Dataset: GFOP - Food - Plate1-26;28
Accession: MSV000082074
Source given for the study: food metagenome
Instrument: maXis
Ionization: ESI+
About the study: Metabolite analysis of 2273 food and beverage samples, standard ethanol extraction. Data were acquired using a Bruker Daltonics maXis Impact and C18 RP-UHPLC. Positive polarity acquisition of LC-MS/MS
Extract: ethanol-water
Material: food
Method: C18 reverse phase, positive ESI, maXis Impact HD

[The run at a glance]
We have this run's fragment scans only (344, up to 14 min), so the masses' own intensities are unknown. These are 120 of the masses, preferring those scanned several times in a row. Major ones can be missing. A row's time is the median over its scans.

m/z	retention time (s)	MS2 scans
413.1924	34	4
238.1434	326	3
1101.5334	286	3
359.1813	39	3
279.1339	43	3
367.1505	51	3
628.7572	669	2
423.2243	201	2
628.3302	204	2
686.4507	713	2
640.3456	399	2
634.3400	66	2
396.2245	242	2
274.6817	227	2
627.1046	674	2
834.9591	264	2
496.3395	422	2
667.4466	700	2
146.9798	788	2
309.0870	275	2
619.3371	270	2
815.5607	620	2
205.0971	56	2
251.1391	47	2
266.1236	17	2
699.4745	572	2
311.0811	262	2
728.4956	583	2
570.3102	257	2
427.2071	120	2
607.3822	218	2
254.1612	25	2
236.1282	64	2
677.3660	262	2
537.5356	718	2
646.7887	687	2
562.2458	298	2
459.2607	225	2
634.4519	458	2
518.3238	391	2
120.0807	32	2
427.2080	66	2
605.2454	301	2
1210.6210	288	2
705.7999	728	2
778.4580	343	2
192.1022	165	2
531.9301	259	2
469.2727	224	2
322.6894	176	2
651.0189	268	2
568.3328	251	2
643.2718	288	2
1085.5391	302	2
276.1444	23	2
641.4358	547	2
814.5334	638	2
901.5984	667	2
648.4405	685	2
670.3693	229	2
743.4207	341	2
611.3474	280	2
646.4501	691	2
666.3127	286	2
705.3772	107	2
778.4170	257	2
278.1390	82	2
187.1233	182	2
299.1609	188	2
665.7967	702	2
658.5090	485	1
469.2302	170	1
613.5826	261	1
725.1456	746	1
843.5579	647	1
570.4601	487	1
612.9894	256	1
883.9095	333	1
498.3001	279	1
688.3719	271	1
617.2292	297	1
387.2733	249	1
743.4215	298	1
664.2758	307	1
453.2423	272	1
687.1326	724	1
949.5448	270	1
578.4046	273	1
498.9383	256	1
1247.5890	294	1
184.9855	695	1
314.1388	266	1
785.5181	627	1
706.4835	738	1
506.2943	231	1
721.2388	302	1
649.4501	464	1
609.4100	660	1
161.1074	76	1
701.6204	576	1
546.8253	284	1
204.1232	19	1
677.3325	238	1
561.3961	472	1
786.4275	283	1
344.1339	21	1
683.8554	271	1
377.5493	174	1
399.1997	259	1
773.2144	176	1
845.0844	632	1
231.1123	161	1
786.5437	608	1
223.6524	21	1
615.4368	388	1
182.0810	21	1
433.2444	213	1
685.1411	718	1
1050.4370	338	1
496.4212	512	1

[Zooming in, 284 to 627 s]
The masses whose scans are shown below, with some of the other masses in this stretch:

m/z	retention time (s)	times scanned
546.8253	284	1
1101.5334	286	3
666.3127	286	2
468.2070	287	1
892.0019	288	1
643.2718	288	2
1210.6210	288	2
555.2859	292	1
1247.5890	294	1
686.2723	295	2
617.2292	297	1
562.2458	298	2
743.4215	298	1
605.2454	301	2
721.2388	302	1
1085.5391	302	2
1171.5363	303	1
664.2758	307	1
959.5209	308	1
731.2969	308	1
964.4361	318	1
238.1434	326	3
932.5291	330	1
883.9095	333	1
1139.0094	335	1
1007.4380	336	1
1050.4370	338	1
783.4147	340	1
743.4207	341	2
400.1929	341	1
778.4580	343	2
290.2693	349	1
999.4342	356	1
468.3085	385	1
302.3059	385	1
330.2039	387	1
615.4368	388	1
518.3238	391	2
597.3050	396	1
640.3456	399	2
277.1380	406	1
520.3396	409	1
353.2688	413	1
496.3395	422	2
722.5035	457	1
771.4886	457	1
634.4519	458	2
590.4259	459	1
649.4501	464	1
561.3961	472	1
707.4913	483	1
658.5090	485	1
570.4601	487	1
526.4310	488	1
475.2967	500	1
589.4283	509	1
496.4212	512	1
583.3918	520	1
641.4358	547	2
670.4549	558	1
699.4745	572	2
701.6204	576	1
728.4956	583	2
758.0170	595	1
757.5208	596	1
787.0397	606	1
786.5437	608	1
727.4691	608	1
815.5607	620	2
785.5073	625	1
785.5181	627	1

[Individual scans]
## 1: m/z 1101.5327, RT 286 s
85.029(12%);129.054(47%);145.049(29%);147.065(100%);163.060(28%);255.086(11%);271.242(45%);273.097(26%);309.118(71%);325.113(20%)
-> Ion C50H85O26+, likely [M+H]+ of C50H84O26; structure open. Likely class: Prenol lipids.
Chance of each structure for C50H84O26 [M+H]+: C=CC(C)(CCC=C(C)CCC=C(C)CCC=C(C)COC1OC(COC2OC(C)C(O)C(O)C2O)C(O)C(O)C1OC1OC(CO)C(O)C(O)C1O)OC1OC(CO)C(O)C(O)C1OC1OC(CO)C(O)C(O)C1O, p=20%; Capsianoside III, C=CC(C)(CCC=C(C)CCC=C(C)CCC=C(C)COC1OC(CO)C(O)C(O)C1OC1OC(COC2OC(C)C(O)C(O)C2O)C(O)C(O)C1O)OC1OC(CO)C(O)C(O)C1OC1OC(CO)C(O)C(O)C1O, p=17%; C=CC(C)(CCC=C(C)CCC=C(C)CCC=C(C)COC1OC(COC2OC(C)C(O)C(O)C2O)C(O)C(O)C1OC1OC(CO)C(O)C(O)C1O)OC1OC(CO)C(OC2OC(CO)C(O)C(O)C2O)C(O)C1O, p=5%; C=CC(C)(CCC=C(C)CCC=C(C)C(O)CC=C(C)COC1OC(COC2OC(C)C(O)C(O)C2O)C(OC2OC(C)C(O)C(O)C2O)C(O)C1O)OC1OC(CO)C(O)C(O)C1OC1OC(CO)C(O)C(O)C1O, p=4%; not listed, p=54%
Fragment ions: 325.113 C12H21O10+; 309.118 C12H21O9+; 273.097 C12H17O7+; 271.242 C20H31+; 255.086 C12H15O6+; 163.060 C6H11O5+; 147.065 C6H11O4+; 145.049 C6H9O4+; 129.054 C6H9O3+; 85.029 C4H5O2+

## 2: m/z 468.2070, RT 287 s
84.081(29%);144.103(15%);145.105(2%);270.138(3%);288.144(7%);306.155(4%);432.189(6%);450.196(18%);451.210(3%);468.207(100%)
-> Ion formula probably C19H34NO12+.
Fragment ions: 468.207 C19H34NO12+ (precursor); 450.196 C19H32NO11+ (loss of H2O); 306.155 C13H24NO7+; 288.144 C13H22NO6+; 84.081 C5H10N+

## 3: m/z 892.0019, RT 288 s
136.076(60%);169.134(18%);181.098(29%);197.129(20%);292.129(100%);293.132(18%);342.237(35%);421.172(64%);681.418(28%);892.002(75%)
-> Small ions: 169.134 C9H17N2O+, 136.076 C8H10NO+. Often a marker: 136.076 (tyrosine immonium); isomers are possible.

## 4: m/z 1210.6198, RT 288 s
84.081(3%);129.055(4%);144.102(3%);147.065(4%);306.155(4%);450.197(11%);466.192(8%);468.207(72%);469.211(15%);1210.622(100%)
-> Ion formula probably C57H96NO26+.
Fragment ions: 1210.622 C57H96NO26+ (precursor); 468.207 C19H34NO12+; 466.192 C19H32NO12+; 450.197 C19H32NO11+; 306.155 C13H24NO7+; 147.065 C6H11O4+; 144.102 C7H14NO2+; 129.055 C6H9O3+; 84.081 C5H10N+

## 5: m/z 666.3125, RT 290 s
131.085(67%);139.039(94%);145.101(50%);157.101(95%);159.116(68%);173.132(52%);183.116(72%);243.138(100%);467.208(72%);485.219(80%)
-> Formula C33H47NO13, ion [M+H]+. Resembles Natamycin (CC1CC=CC=CC=CC=CC(OC2OC(C)C(O)C(N)C2O)CC2OC(O)(CC(O)CC3OC3C=CC(=O)O1)CC(O)C2C(=O)O) but not peak for peak; possibly an isomer. Class: Organic oxygen compounds > Organooxygen compounds.
Fragment ions: 485.219 C30H31NO5+•; 243.138 C16H19O2+; 183.116 C14H15+; 173.132 C13H17+; 159.116 C12H15+; 157.101 C12H13+; 145.101 C11H13+; 139.039 C7H7O3+; 131.085 C10H11+

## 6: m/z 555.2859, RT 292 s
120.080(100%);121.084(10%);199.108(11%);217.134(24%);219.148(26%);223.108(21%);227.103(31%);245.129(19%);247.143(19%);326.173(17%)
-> Small ions: 120.080 C8H10N+. Often a marker: 120.080 (phenylalanine immonium); isomers are possible.

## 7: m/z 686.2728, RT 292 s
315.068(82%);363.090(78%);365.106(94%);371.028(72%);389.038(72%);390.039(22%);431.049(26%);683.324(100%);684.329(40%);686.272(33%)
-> Unassigned.

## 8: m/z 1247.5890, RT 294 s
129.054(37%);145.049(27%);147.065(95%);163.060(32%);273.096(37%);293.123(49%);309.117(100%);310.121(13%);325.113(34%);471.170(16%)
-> Tentatively C=CC(C)(CCC=C(C)CCC=C(C)CCC=C(C)COC1OC(COC2OC(C)C(O)C(O)C2O)C(OC2OC(C)C(OC3OC(CO)C(O)C(O)C3O)C(O)C2O)C(O)C1O)OC1OC(CO)C(O)C(O)C1OC1OC(CO)C(O)C(O)C1O or a related isomer (C56H94O30, [M+H]+). Likely class: Prenol lipids.
Fragment ions: 471.170 C18H31O14+; 325.113 C12H21O10+; 309.117 C12H21O9+; 293.123 C12H21O8+; 273.096 C12H17O7+; 163.060 C6H11O5+; 147.065 C6H11O4+; 145.049 C6H9O4+; 129.054 C6H9O3+

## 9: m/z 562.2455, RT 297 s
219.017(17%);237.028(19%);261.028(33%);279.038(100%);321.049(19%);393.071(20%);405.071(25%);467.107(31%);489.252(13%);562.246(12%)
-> Unknown.

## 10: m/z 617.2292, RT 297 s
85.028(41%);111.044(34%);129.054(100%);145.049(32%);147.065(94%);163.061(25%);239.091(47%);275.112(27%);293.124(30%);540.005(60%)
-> Ion formula C24H41O18+; adduct and structure open.
Fragment ions: 275.112 C12H19O7+; 239.091 C12H15O5+; 163.061 C6H11O5+; 147.065 C6H11O4+; 145.049 C6H9O4+; 129.054 C6H9O3+; 111.044 C6H7O2+; 85.028 C4H5O2+

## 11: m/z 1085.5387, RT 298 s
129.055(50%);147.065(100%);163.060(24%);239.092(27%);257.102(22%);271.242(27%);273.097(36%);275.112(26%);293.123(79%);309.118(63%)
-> [M+H]+ of Capsianoside ii (C50H84O25); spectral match. OCC1OC(OC(C)(C=C)CCC=C(C)CCC=C(C)CCC=C(C)COC2OC(C)C(O)C(OC3OC(COC4OC(C)C(O)C(O)C4O)C(O)C(O)C3O)C2O)C(OC2OC(CO)C(O)C(O)C2O)C(O)C1O A positional isomer or stereoisomer could give the same spectrum. Belongs to Prenol lipids.
Fragment ions: 309.118 C12H21O9+; 293.123 C12H21O8+; 275.112 C12H19O7+; 273.097 C12H17O7+; 271.242 C20H31+; 257.102 C12H17O6+; 239.092 C12H15O5+; 163.060 C6H11O5+; 147.065 C6H11O4+; 129.055 C6H9O3+

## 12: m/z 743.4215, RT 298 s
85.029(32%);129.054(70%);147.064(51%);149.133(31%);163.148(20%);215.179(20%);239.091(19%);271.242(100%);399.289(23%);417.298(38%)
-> Ion C38H63O14+, likely [M+H]+ of C38H62O14; structure open. Likely class: Prenol lipids.
Fragment ions: 417.298 C26H41O4+; 399.289 C26H39O3+; 271.242 C20H31+; 239.091 C12H15O5+; 215.179 C16H23+; 163.148 C12H19+; 149.133 C11H17+; 147.064 C6H11O4+; 129.054 C6H9O3+; 85.029 C4H5O2+

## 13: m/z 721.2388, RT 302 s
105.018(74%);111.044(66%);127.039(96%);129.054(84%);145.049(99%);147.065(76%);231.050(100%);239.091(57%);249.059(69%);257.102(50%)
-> Ion C27H45O22+, likely [M+H]+ of C27H44O22; structure open. Likely class: Organooxygen compounds.
Fragment ions: 257.102 C12H17O6+; 239.091 C12H15O5+; 231.050 C9H11O7+; 147.065 C6H11O4+; 145.049 C6H9O4+; 129.054 C6H9O3+; 127.039 C6H7O3+; 111.044 C6H7O2+; 105.018 C3H5O4+

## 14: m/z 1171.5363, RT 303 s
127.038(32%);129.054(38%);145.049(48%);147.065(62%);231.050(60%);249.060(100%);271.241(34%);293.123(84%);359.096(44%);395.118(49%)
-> Ion formula C53H87O28+; adduct and structure open. Likely class: Prenol lipids.
Fragment ions: 395.118 C15H23O12+; 359.096 C15H19O10+; 293.123 C12H21O8+; 271.241 C20H31+; 249.060 C9H13O8+; 231.050 C9H11O7+; 147.065 C6H11O4+; 145.049 C6H9O4+; 129.054 C6H9O3+; 127.038 C6H7O3+

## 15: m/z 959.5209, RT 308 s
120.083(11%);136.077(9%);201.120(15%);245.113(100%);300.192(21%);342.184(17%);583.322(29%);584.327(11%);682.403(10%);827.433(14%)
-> Ion formula C48H79O19+; adduct and structure open. This scan alone may not settle the call. Much of the strong signal is not assigned to this ion.

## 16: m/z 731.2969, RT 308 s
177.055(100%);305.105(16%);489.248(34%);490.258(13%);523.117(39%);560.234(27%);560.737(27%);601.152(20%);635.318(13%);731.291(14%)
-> Unassigned.

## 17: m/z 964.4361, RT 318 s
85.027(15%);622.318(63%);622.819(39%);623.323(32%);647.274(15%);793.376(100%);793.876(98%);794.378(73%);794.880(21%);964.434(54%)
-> Not annotated.

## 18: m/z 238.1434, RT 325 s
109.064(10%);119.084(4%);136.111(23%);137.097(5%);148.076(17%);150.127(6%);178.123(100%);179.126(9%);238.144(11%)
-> Ion C13H20NO3+, likely [M+H]+ of C13H19NO3; structure open.
Fragment ions: 238.144 C13H20NO3+ (precursor); 178.123 C11H16NO+ (loss of C2H4O2); 150.127 C10H16N+ (loss of C3H4O3); 148.076 C9H10NO+ (loss of C4H10O2); 137.097 C9H13O+; 136.111 C9H14N+; 109.064 C7H9O+

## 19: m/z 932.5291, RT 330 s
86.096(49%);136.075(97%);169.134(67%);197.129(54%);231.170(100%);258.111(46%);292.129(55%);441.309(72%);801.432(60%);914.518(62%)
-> Ion formula probably C45H74N9O10S+. This spectrum alone may not be enough to confirm it.
Fragment ions: 914.518 C45H72N9O9S+ (loss of H2O); 231.170 C11H23N2O3+; 169.134 C9H17N2O+; 136.075 C8H10NO+; 86.096 C5H12N+

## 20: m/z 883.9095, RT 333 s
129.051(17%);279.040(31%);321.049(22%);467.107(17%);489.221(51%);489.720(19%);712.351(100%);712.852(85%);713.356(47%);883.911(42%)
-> No annotation.

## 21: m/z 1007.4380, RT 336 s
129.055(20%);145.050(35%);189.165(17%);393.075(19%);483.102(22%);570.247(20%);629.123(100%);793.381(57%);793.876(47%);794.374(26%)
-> Small ions: 129.055 C6H9O3+.

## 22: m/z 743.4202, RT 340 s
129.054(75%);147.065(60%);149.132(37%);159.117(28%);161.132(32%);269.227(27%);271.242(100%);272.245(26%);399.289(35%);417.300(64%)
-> Ion C38H63O14+, likely [M+H]+ of C38H62O14; structure open. Likely class: Prenol lipids.
Fragment ions: 417.300 C26H41O4+; 399.289 C26H39O3+; 271.242 C20H31+; 269.227 C20H29+; 161.132 C12H17+; 159.117 C12H15+; 149.132 C11H17+; 147.065 C6H11O4+; 129.054 C6H9O3+

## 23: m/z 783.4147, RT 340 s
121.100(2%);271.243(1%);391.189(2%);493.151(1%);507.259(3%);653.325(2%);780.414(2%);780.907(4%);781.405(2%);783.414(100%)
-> Ion formula C38H64NaO15+; adduct and structure open. This ion alone may not settle the call.

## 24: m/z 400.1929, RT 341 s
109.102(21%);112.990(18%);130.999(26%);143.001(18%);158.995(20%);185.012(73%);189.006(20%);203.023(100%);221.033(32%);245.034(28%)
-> Not annotated.

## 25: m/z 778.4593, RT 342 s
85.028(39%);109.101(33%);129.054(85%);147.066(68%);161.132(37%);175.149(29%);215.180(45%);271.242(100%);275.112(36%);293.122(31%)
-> Ion formula C38H68NO15+; adduct and structure open. Likely class: Prenol lipids.
Fragment ions: 293.122 C12H21O8+; 275.112 C12H19O7+; 271.242 C20H31+; 215.180 C16H23+; 161.132 C12H17+; 129.054 C6H9O3+; 109.101 C8H13+; 85.028 C4H5O2+

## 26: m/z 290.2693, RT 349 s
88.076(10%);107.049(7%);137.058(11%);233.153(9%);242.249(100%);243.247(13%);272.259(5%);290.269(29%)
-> Ion C16H36NO3+, likely [M+H]+ of C16H35NO3; structure open. Likely class: Organonitrogen compounds.
Chance of each structure for C16H35NO3 [M+H]+: N,N-bis(2-hydroxyethyl)dodecan-1-amine oxide, CCCCCCCCCCCC[N+]([O-])(CCO)CCO, p=46%; not listed, p=54%
Fragment ions: 290.269 C16H36NO3+ (precursor); 272.259 C16H34NO2+ (loss of H2O); 242.249 C15H32NO+ (loss of CH4O2); 88.076 C4H10NO+

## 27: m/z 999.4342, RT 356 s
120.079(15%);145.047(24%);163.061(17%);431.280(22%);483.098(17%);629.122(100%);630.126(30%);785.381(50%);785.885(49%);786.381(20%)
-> Unassigned.

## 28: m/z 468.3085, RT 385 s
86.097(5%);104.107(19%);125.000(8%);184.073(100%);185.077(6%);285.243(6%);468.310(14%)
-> [M+H]+ of LPC 14:0, C22H46NO7P (rule-based lipid annotation).
Fragment ions: 468.310 C22H47NO7P+ (precursor); 184.073 C5H15NO4P+; 125.000 C2H6O4P+; 104.107 C5H14NO+; 86.097 C5H12N+

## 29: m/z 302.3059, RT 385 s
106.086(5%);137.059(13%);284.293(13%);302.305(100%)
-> Ion formula C18H40NO2+; adduct and structure open.

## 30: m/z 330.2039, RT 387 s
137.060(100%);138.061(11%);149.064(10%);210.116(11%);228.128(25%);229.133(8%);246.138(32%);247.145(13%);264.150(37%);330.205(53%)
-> [M+Na]+ of C18H29NO3; best candidate, uncertain: Dihydrocapsaicin, COc1cc(CNC(=O)CCCCCCC(C)C)ccc1O. Likely class: Phenols.
Chance of each structure for C18H29NO3 [M+Na]+: Dihydrocapsaicin, COc1cc(CNC(=O)CCCCCCC(C)C)ccc1O, p=59%; n-vanillyldecanamide, CCCCCCCCCC(=O)NCc1ccc(O)c(OC)c1, p=13%; N-[(4-hydroxy-3-methoxyphenyl)methyl]-7-methylnonanamide, CCC(C)CCCCCC(=O)NCc1ccc(O)c(OC)c1, p=4%; not listed, p=24%
Fragment ions: 330.205 C18H29NNaO3+ (precursor); 137.060 C8H9O2+

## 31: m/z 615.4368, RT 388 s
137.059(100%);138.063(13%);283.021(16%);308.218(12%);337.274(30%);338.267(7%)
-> Elutes with scan 30, and the two masses fit one molecule, C18H29NO3, as [M+Na]+ there and [2M+H]+ here. So this ion is probably C36H59N2O6+.
Fragment ions: 337.274 C21H37O3+; 137.059 C8H9O2+

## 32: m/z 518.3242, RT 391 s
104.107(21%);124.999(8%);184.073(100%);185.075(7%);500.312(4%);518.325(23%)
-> [M+H]+ of LPC 18:3, C26H48NO7P (rule-based lipid annotation). The chain is known only by its carbons and double bonds.
Fragment ions: 518.325 C26H49NO7P+ (precursor); 500.312 C26H47NO6P+ (loss of H2O); 184.073 C5H15NO4P+; 124.999 C2H6O4P+; 104.107 C5H14NO+

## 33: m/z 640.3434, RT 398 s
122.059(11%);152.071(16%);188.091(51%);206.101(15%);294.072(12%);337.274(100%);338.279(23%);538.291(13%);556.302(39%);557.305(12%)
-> Ion C29H55NO12P+, likely [M+H]+ of C29H54NO12P; structure open. Likely class: Glycerophospholipids.
Chance of each structure for C29H54NO12P [M+H]+: CCCCCC=CCC=CCCCCCCCC(=O)OCC(O)COP(=O)(O)OCCNCC1(O)OCC(O)C(O)C1O, p=44%; CCCCCC=CCC=CCCCCCCCC(=O)OC(CO)COP(=O)(O)OCCNCC1(O)OCC(O)C(O)C1O, p=27%; Hexosyl LPE 18:2, CCCCCC=CCC=CCCCCCCCC(=O)OC(CO)COP(=O)(O)OCCNC1OC(CO)C(O)C(O)C1O, p=6%; not listed, p=23%
Fragment ions: 556.302 C28H47NO8P+; 538.291 C28H45NO7P+; 337.274 C21H37O3+; 188.091 C8H14NO4+; 152.071 C8H10NO2+; 122.059 C7H8NO+

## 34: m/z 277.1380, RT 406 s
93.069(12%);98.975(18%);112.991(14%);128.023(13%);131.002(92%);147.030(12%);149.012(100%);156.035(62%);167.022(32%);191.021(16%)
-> Probably not a sample metabolite as such: calcium adduct ion, CaC11H27NO2S+.

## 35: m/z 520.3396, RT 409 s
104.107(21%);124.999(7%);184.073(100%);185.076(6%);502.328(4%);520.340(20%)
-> [M+H]+ of LPC 18:2, C26H50NO7P (rule-based lipid annotation).
Fragment ions: 520.340 C26H51NO7P+ (precursor); 502.328 C26H49NO6P+ (loss of H2O); 184.073 C5H15NO4P+; 124.999 C2H6O4P+; 104.107 C5H14NO+

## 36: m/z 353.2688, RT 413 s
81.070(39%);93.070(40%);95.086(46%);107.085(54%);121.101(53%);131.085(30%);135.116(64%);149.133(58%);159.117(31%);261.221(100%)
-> Ion C21H37O4+, likely [M+H]+ of C21H36O4; structure open.
Fragment ions: 261.221 C18H29O+ (loss of C3H8O3); 159.117 C12H15+; 149.133 C11H17+; 135.116 C10H15+; 131.085 C10H11+; 121.101 C9H13+; 107.085 C8H11+; 95.086 C7H11+; 93.070 C7H9+; 81.070 C6H9+

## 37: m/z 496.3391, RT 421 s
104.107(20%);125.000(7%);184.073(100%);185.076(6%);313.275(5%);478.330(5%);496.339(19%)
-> Lipid: LPC 16:0 (C24H50NO7P, [M+H]+).
Fragment ions: 496.339 C24H51NO7P+ (precursor); 478.330 C24H49NO6P+ (loss of H2O); 313.275 C19H37O3+; 184.073 C5H15NO4P+; 125.000 C2H6O4P+; 104.107 C5H14NO+

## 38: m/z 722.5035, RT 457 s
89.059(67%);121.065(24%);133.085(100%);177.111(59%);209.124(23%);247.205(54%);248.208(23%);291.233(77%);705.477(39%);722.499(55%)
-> Neutral losses: NH3 to 705.477. Small ions: 121.065 C8H9O+, 89.059 C4H9O2+. Often a marker: 89.059 (polyethylene glycol unit); isomers are possible.

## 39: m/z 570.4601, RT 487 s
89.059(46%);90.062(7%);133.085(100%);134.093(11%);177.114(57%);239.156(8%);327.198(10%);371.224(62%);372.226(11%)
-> Ion formula C29H64NO9+; adduct and structure open. Likely class: Organooxygen compounds.
Fragment ions: 177.114 C11H15NO+•; 133.085 C6H13O3+; 89.059 C4H9O2+

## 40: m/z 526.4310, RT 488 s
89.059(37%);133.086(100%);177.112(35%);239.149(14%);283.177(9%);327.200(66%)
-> Ion C27H60NO8+, likely [M+NH4]+ of C27H56O8; structure open. Likely class: Organooxygen compounds.
Chance of each structure for C27H56O8 [M+NH4]+: CCCCCCCCCCCCCOCCOCCOCCOCCOCCOCCOCCO, p=19%; CCCCCCCCCCCC(C)OCCOCCOCCOCCOCCOCCOCCO (in silico), p=10%; not listed, p=71%
Fragment ions: 327.200 C14H31O8+; 239.149 C10H23O6+

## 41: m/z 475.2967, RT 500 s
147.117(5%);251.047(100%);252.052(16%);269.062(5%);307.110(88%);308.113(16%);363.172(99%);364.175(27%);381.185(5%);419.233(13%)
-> Ion C28H44O4P+, likely [M+H]+ of C28H43O4P; structure open. Likely class: Organic phosphoric acids and derivatives.
Fragment ions: 419.233 C24H36O4P+ (loss of C4H8); 363.172 C20H28O4P+; 307.110 C16H20O4P+; 251.047 C12H12O4P+; 147.117 C11H15+

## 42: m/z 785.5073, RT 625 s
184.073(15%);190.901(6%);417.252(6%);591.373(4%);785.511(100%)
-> Tentatively the lipid PS 35:5 (C41H70NO10P, [M+NH4]+).
Fragment ions: 785.511 C41H74N2O10P+ (precursor); 184.073 C5H15NO4P+

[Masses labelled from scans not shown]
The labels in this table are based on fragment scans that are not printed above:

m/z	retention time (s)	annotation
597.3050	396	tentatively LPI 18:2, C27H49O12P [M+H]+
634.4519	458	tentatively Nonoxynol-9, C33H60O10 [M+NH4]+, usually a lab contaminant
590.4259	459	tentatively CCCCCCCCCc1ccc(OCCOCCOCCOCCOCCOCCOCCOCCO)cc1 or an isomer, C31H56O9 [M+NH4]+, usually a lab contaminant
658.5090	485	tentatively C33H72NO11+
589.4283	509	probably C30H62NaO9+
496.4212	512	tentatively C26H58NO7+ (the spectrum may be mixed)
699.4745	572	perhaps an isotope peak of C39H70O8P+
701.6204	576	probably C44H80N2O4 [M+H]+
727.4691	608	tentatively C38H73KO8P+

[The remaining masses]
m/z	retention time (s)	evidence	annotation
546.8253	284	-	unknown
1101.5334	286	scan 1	probably C50H84O26 [M+H]+
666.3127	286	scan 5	tentatively Natamycin or an isomer, C33H47NO13 [M+H]+
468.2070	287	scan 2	tentatively C19H34NO12+
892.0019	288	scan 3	unknown
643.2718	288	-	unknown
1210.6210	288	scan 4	tentatively C57H96NO26+
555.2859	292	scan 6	unknown
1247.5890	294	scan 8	tentatively C=CC(C)(CCC=C(C)CCC=C(C)CCC=C(C)COC1OC(COC2OC(C)C(O)C(O)C2O)C(OC2OC(C)C(OC3OC(CO)C(O)C(O)C3O)C(O)C2O)C(O)C1O)OC1OC(CO)C(O)C(O)C1OC1OC(CO)C(O)C(O)C1O or an isomer, C56H94O30 [M+H]+
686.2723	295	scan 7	unknown
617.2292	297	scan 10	C24H41O18+
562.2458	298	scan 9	unknown
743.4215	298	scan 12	probably C38H62O14 [M+H]+
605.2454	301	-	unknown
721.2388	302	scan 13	probably C27H44O22 [M+H]+
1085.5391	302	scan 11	putatively Capsianoside ii or an isomer, C50H84O25 [M+H]+
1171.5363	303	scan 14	C53H87O28+
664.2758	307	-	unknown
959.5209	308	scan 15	probably C48H79O19+ (the spectrum may be mixed)
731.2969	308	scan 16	unknown
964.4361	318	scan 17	unknown
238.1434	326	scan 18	probably C13H19NO3 [M+H]+
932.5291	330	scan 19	tentatively C45H74N9O10S+
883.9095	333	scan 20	unknown
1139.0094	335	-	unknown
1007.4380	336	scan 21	unknown
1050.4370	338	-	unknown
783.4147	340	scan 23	probably C38H64NaO15+
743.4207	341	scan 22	probably C38H62O14 [M+H]+
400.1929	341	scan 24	unknown
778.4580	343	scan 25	C38H68NO15+
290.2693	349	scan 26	probably C16H35NO3 [M+H]+
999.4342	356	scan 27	unknown
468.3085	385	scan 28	LPC 14:0, C22H46NO7P [M+H]+
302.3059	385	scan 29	probably C18H40NO2+
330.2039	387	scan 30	tentatively Dihydrocapsaicin, C18H29NO3 [M+Na]+
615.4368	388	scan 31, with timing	probably [2M+H]+ of the molecule that gives 330.2039 (tentatively Dihydrocapsaicin)
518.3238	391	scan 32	LPC 18:3, C26H48NO7P [M+H]+
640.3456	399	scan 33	probably C29H54NO12P [M+H]+
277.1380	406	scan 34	probably a calcium adduct ion
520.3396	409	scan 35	LPC 18:2, C26H50NO7P [M+H]+
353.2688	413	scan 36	probably C21H36O4 [M+H]+
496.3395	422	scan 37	LPC 16:0, C24H50NO7P [M+H]+
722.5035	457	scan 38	unknown
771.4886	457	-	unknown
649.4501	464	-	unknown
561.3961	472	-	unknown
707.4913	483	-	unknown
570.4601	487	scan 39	C29H64NO9+
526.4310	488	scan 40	probably C27H56O8 [M+NH4]+
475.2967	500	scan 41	probably C28H43O4P [M+H]+
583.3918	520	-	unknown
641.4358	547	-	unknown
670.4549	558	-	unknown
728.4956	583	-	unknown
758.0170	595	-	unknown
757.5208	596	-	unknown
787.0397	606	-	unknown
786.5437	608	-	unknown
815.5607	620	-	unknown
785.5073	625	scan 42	tentatively PS 35:5, C41H70NO10P [M+NH4]+
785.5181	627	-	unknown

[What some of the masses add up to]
- At 387 s, 2 masses probably come from one molecule, tentatively Dihydrocapsaicin (C18H29NO3): 330.2039 [M+Na]+ and 615.4368 [2M+H]+.